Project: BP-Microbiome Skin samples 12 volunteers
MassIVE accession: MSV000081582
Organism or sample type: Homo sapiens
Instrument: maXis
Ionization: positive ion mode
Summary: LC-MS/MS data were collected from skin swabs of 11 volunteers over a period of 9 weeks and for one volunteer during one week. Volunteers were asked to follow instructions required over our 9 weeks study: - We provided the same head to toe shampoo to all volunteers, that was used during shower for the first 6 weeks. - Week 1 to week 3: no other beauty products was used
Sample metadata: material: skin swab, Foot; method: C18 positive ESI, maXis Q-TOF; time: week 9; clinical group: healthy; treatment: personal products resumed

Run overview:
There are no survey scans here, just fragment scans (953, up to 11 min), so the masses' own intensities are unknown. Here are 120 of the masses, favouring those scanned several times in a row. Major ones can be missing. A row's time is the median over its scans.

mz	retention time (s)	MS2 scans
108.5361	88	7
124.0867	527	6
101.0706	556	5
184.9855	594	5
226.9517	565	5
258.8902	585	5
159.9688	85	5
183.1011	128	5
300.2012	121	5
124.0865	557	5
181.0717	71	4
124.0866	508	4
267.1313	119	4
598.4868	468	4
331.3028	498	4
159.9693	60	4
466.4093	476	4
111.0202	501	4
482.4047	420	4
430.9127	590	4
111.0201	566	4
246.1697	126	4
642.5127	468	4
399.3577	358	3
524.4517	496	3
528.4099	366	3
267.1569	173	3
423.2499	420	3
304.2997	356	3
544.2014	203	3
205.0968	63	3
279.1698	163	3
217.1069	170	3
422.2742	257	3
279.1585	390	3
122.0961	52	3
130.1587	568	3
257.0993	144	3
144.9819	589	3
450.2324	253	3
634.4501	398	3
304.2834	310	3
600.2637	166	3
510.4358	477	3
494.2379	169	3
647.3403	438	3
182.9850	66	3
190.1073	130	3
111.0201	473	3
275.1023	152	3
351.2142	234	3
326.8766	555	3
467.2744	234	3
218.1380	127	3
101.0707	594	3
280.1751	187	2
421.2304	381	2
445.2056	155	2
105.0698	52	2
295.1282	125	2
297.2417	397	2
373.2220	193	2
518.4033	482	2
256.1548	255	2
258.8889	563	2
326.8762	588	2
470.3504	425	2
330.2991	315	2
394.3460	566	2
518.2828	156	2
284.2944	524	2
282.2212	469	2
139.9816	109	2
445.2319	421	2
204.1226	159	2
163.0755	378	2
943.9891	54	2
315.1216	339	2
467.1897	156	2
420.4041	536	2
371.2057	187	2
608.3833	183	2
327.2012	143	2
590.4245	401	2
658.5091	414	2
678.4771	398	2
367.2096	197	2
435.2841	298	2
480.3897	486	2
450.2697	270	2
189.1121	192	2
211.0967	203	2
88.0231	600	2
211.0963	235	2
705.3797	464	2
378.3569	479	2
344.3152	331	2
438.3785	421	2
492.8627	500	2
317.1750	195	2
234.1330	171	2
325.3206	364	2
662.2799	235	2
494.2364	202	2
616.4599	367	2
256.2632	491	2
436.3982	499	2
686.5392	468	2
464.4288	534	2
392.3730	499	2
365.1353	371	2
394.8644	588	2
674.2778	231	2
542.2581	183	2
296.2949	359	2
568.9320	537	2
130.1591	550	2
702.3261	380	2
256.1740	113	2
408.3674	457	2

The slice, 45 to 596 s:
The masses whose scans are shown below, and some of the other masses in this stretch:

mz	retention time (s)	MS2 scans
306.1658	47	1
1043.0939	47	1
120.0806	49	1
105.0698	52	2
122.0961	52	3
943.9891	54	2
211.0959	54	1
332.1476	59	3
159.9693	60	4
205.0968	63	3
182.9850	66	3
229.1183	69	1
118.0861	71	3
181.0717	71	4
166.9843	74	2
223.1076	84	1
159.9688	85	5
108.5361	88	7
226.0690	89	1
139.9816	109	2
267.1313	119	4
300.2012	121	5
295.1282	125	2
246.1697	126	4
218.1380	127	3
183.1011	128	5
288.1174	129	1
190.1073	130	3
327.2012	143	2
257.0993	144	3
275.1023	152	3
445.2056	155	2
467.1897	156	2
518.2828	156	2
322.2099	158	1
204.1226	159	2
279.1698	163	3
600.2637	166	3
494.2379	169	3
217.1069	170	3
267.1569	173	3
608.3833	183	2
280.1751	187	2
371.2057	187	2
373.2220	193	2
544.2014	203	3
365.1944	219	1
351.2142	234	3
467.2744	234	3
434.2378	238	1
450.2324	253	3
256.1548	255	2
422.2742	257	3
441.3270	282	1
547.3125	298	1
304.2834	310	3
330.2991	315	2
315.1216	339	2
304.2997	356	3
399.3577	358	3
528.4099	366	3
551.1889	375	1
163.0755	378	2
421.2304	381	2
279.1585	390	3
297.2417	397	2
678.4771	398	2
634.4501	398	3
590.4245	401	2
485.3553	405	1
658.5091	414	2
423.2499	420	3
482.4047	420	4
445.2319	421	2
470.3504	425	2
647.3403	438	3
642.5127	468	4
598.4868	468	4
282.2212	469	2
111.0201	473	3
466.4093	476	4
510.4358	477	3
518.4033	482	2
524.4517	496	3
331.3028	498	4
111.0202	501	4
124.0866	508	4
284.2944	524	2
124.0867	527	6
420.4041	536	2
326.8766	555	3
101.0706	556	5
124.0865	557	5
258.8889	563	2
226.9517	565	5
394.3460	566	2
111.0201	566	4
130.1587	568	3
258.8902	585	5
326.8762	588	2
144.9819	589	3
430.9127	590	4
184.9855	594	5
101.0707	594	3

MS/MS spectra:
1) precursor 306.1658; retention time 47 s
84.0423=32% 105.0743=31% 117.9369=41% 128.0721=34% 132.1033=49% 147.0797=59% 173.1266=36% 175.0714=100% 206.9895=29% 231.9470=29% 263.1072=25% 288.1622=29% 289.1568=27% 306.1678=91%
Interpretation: Composition C12H24N3O6+; not identified further. A better scan would help confirm this.

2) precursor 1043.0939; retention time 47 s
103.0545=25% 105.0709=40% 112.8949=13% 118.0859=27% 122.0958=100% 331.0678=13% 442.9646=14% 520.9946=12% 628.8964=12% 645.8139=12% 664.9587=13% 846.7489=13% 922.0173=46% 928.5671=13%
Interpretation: Small ions: 118.0859 C5H12NO2+, 103.0545 C8H7+.

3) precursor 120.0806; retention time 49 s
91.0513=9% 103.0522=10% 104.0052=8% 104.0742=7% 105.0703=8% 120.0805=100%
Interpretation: Ion formula probably C8H10N+.

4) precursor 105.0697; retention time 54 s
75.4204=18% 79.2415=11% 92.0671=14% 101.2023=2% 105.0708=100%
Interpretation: Composition C8H9+; not identified further. A better scan would help confirm this.

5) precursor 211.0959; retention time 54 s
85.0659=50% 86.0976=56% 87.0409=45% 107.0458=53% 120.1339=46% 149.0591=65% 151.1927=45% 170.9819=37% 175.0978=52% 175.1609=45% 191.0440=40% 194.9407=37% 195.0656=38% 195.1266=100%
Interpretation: Small ions: 85.0659 C5H9O+.

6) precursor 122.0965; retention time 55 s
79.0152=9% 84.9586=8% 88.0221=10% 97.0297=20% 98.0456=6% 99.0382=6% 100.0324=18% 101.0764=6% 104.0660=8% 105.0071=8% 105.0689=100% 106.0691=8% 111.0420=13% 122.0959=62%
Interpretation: Composition C8H12N+; not identified further. Estimated probability 0.93.
Assigned peaks: m/z 105.0689 C8H9+ (loss of NH3) | m/z 122.0959 C8H12N+ (precursor)

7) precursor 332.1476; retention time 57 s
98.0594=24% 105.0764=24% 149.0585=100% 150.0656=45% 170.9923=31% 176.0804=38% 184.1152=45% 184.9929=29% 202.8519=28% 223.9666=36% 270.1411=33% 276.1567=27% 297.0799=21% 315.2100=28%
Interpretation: Ion formula probably C18H22NO5+. A better scan would help confirm this. Some main peaks are unassigned, so the spectrum may be mixed.

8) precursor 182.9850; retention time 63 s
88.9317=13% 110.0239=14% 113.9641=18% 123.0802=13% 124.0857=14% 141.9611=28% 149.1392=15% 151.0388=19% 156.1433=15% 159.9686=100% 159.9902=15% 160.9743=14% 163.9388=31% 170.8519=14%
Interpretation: Likely inorganic or metal-containing ion. A better scan would help confirm this. Estimated probability 0.78.

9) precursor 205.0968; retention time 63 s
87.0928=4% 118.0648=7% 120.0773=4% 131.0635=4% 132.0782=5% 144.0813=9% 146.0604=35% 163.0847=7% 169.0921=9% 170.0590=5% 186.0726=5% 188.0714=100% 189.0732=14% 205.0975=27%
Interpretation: Tentative: Tryptophan (C11H12N2O2, [M+H]+), NC(Cc1c[nH]c2ccccc12)C(=O)O, or a close isomer. The isomer O=C(O)CNCc1c[nH]c2ccccc12 fits about as well.
Assigned peaks: m/z 118.0648 C8H8N+ (loss of C3H5NO2) | m/z 144.0813 C10H10N+ (loss of CH3NO2) | m/z 146.0604 C9H8NO+ (loss of C2H5NO) | m/z 170.0590 C11H8NO+ (loss of H2O + NH3) | m/z 188.0714 C11H10NO2+ (loss of NH3) | m/z 205.0975 C11H13N2O2+ (precursor)

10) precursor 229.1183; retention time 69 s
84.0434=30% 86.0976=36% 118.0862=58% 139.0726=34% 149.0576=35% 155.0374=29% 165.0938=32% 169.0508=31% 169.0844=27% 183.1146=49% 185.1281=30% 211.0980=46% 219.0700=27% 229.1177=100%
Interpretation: Ion formula probably C10H17N2O4+.

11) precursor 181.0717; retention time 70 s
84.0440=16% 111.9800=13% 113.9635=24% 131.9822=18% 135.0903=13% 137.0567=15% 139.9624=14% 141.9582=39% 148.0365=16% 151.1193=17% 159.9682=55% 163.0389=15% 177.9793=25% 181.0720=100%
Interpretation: Ion formula probably C7H9N4O2+. This spectrum alone may not be enough to confirm it. Some main peaks are unassigned, so the spectrum may be mixed.

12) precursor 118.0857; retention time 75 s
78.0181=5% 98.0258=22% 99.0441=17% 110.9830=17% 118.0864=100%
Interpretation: Ion formula probably C5H12NO2+. A better scan would help confirm this.

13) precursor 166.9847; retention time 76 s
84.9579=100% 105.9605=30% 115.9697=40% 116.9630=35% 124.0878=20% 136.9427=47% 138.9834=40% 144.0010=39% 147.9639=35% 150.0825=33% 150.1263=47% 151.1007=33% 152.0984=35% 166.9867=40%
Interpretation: Likely inorganic or metal-containing ion. A better scan would help confirm this. Estimated probability 0.65.

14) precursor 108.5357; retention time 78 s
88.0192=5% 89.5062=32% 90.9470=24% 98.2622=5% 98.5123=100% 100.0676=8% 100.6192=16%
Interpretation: Likely inorganic or metal-containing ion. A better scan would help confirm this. Estimated probability 0.78.

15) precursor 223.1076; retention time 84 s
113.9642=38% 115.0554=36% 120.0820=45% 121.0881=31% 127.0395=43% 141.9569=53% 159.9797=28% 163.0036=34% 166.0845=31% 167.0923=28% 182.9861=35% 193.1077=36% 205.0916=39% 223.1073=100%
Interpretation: Composition C11H15N2O3+; not identified further. A better scan would help confirm this. Some main peaks are unassigned, so the spectrum may be mixed.

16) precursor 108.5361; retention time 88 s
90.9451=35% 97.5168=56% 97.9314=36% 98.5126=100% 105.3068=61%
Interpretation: Likely inorganic or metal-containing ion. Estimated probability 0.80.

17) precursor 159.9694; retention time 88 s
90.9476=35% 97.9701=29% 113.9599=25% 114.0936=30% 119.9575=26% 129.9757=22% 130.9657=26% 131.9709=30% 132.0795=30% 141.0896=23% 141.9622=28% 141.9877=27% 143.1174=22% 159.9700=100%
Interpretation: Ion formula probably C4H2NO4S+. A better scan would help confirm this.

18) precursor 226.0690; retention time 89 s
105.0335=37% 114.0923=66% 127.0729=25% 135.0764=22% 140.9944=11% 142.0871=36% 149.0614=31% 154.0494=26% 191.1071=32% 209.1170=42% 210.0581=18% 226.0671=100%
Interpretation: Small ions: 142.0871 C7H12NO2+, 114.0923 C6H12NO+.

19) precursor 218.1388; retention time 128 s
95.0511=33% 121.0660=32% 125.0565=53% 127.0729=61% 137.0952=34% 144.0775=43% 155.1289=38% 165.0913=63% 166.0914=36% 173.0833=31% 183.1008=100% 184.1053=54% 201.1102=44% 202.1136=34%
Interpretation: Composition C10H20NO4+; not identified further. Estimated probability 0.98.
Assigned peaks: m/z 121.0660 C8H9O+ | m/z 137.0952 C9H13O+ | m/z 165.0913 C10H13O2+ (loss of 2 H2O + NH3) | m/z 183.1008 C10H15O3+ (loss of H2O + NH3) | m/z 201.1102 C10H17O4+ (loss of NH3)

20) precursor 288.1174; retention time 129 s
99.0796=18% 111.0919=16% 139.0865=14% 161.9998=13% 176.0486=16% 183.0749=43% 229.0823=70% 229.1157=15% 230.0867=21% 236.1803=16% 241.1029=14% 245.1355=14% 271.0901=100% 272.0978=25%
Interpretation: Losses from the precursor: NH3 to 271.0901. Small ions: 111.0919 C6H11N2+. Ranked ion formulas (unconfirmed): C11H18N3O6+, score 0.36.

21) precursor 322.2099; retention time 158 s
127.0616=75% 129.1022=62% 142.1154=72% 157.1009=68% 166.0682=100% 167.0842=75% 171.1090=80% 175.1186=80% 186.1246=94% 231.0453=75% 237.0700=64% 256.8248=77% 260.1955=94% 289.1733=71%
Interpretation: Small ions: 157.1009 C12H13+.

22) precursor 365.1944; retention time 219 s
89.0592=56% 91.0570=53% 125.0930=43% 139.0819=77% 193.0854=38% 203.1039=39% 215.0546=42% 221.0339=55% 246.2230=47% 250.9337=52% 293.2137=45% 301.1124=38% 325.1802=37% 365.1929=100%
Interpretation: Small ions: 89.0592 C4H9O2+.

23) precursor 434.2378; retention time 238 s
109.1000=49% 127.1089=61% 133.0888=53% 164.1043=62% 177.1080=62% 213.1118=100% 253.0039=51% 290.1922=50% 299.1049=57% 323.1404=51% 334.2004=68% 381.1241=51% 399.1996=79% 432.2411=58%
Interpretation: Losses from the precursor: H2O + NH3 to 399.1996.

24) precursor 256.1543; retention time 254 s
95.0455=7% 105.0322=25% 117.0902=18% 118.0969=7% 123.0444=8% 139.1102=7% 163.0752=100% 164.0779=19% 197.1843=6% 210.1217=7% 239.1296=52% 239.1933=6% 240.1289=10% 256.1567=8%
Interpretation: Ion C13H22NO4+, likely [M+NH4]+ of C13H18O4; structure open. Estimated probability 0.97.
Assigned peaks: m/z 105.0322 C7H5O+ | m/z 117.0902 C6H13O2+ | m/z 123.0444 C7H7O2+ | m/z 139.1102 C9H15O+ | m/z 163.0752 C10H11O2+ | m/z 239.1296 C13H19O4+ (loss of NH3) | m/z 256.1567 C13H22NO4+ (precursor)

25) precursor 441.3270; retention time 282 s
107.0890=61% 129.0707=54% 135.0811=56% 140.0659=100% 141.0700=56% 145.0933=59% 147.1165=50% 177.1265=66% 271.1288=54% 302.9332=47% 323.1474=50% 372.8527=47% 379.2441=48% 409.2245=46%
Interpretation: Small ions: 147.1165 C11H15+, 141.0700 C11H9+, 129.0707 C10H9+.

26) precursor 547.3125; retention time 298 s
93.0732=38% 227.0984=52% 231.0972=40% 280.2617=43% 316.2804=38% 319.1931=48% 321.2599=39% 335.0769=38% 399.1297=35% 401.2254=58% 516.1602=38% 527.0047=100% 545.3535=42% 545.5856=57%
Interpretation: Unknown.

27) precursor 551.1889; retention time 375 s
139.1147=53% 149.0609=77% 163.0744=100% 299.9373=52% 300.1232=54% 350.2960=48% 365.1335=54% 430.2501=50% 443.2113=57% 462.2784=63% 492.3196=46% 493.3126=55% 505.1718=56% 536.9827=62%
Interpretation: Ion formula probably C28H32NaO10+. Some main peaks are unassigned, so the spectrum may be mixed.

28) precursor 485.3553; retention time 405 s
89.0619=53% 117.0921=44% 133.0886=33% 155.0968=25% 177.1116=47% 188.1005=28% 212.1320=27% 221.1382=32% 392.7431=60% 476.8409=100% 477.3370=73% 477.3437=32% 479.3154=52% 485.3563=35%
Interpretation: Small ions: 117.0921 C6H13O2+.

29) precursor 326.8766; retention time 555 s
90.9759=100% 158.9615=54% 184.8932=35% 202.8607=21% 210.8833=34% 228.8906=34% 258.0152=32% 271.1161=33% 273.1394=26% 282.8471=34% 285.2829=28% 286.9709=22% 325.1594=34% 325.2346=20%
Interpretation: Probably not a sample metabolite as such: salt cluster ion, C2H4O4Cl2F3Na3K+. A better scan would help confirm this. Estimated probability 0.94.

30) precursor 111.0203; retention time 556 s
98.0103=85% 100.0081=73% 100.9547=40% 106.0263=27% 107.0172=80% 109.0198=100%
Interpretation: Ion formula probably C2H8O3P+. A better scan would help confirm this. Some main peaks are unassigned, so the spectrum may be mixed.

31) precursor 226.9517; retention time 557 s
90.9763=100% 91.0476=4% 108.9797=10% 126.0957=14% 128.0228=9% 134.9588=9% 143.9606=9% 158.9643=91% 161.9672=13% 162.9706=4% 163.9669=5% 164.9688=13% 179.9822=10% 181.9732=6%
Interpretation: Likely salt cluster ion. Estimated probability 0.80.

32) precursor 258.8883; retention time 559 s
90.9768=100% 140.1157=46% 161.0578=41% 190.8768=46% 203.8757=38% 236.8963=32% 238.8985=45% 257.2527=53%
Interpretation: Likely inorganic or metal-containing ion. A better scan would help confirm this. Estimated probability 0.64.

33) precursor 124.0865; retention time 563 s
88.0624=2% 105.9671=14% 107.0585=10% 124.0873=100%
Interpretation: Composition C6H10N3+; not identified further. A better scan would help confirm this.

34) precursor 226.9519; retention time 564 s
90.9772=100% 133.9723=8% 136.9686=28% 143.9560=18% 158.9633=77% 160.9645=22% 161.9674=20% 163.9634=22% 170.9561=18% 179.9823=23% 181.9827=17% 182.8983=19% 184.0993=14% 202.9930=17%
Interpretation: Likely salt cluster ion. A better scan would help confirm this. Estimated probability 0.95.

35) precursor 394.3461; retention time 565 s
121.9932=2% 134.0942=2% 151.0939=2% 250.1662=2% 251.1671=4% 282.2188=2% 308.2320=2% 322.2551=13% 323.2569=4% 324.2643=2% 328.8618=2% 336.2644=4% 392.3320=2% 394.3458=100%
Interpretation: Ion C28H44N+, likely [M+H]+ of C28H43N; structure open.

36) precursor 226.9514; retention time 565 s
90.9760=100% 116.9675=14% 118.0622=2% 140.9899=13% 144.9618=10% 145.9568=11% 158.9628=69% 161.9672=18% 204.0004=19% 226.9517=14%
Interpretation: Likely salt cluster ion. Estimated probability 0.80.

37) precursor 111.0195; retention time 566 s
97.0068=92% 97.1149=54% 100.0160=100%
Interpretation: Ion formula probably C2H8O3P+. A better scan would help confirm this.

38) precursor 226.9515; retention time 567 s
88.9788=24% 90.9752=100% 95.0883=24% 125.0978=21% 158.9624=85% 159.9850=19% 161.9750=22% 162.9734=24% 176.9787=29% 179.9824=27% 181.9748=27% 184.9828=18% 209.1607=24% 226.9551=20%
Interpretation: Likely salt cluster ion. A better scan would help confirm this. Estimated probability 0.78.

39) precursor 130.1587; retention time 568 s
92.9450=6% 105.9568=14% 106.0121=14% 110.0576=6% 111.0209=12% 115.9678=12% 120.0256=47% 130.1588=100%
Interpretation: Ion formula probably C8H20N+.

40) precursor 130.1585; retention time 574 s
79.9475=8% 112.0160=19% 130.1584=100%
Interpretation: Ion formula probably C8H20N+. A better scan would help confirm this.

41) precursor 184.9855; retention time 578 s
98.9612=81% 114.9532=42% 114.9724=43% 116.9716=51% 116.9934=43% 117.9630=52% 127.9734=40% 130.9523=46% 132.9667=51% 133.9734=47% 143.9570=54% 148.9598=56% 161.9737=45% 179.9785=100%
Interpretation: Likely inorganic or metal-containing ion. A better scan would help confirm this. Estimated probability 0.77.

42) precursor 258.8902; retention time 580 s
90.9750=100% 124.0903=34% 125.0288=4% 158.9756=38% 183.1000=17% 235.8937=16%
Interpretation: Likely inorganic or metal-containing ion. A better scan would help confirm this. Estimated probability 0.75.

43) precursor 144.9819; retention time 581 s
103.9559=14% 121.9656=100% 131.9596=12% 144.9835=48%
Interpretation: Likely inorganic or metal-containing ion. Estimated probability 0.80.

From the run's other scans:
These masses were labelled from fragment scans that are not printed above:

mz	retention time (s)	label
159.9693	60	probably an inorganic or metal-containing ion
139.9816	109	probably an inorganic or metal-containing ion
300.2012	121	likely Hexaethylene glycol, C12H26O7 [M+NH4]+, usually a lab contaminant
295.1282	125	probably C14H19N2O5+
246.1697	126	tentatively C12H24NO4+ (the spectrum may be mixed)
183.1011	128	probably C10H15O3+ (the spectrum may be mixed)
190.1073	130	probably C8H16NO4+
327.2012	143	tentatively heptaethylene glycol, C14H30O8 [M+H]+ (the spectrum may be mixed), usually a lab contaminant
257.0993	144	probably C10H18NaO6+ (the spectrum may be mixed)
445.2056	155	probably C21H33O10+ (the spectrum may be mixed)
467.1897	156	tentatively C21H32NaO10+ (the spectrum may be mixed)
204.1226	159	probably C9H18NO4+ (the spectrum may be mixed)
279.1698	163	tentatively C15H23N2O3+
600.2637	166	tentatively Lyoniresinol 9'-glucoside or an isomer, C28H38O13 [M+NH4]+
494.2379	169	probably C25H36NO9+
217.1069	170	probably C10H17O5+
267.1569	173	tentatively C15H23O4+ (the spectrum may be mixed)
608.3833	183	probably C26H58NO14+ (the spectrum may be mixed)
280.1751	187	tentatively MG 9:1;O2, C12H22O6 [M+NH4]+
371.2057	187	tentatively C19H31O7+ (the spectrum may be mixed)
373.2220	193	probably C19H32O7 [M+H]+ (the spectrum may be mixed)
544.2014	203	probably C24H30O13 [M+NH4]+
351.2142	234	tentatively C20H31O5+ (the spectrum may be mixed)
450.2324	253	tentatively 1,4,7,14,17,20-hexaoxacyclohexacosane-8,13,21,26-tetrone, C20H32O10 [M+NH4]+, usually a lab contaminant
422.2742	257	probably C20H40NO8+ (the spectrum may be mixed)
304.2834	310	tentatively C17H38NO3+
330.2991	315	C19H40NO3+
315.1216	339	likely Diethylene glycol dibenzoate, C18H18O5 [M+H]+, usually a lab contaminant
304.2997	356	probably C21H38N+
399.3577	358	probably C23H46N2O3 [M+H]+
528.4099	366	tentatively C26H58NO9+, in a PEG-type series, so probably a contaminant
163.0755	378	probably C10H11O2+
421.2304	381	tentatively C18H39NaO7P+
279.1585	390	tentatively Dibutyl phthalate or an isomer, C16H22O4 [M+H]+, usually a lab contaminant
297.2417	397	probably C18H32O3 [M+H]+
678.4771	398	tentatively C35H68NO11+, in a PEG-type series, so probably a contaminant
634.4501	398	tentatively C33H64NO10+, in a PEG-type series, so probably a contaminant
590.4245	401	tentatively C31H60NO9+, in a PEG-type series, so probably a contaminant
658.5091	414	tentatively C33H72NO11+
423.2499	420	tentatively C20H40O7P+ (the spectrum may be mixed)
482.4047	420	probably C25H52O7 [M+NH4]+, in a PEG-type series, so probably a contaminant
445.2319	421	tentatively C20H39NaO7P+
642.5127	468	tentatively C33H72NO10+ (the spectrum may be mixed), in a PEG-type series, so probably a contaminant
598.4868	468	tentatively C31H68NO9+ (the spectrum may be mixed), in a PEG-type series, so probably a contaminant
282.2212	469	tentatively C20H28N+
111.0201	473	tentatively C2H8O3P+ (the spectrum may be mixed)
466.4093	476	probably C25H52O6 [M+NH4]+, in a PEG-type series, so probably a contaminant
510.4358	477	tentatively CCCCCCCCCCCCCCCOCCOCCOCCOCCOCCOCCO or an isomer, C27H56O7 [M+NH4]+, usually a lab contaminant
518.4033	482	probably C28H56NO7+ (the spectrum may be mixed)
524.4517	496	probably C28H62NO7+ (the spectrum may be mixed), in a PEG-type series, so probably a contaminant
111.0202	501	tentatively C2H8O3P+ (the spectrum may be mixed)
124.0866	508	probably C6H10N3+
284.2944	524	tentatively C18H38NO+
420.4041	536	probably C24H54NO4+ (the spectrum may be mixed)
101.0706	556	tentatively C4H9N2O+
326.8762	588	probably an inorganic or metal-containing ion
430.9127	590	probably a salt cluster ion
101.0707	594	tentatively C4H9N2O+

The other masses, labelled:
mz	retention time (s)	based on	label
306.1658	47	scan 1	probably C12H24N3O6+
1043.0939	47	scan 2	unknown
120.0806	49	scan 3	tentatively C8H10N+
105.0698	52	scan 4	probably C8H9+
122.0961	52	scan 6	C8H12N+
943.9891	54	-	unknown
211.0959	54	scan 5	unknown
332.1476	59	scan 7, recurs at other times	tentatively C18H22NO5+ (the spectrum may be mixed) (perhaps background, or a peak's tail)
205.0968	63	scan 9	tentatively Tryptophan or an isomer, C11H12N2O2 [M+H]+
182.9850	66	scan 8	probably an inorganic or metal-containing ion
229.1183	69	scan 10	tentatively C10H17N2O4+
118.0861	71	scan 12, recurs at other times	tentatively C5H12NO2+ (perhaps background, or a peak's tail)
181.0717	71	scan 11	tentatively C7H9N4O2+ (the spectrum may be mixed)
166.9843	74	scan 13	probably an inorganic or metal-containing ion
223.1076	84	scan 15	probably C11H15N2O3+ (the spectrum may be mixed)
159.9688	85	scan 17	tentatively C4H2NO4S+
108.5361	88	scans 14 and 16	probably an inorganic or metal-containing ion
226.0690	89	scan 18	unknown
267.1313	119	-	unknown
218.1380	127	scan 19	C10H20NO4+
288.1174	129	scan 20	unknown
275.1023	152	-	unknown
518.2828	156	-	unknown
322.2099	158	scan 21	unknown
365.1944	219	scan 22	unknown
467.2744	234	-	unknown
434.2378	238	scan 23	unknown
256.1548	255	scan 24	probably C13H18O4 [M+NH4]+
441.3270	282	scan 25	unknown
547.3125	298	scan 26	unknown
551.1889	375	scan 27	tentatively C28H32NaO10+ (the spectrum may be mixed)
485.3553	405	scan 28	unknown
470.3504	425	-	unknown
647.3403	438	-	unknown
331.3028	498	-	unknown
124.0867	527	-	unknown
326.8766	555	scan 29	probably a salt cluster ion
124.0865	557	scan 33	probably C6H10N3+
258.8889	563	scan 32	probably an inorganic or metal-containing ion
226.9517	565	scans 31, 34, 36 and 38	probably a salt cluster ion
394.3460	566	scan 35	probably C28H43N [M+H]+
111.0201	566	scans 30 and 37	tentatively C2H8O3P+ (the spectrum may be mixed)
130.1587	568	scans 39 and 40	tentatively C8H20N+
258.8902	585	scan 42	probably an inorganic or metal-containing ion
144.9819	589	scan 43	probably an inorganic or metal-containing ion
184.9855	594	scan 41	probably an inorganic or metal-containing ion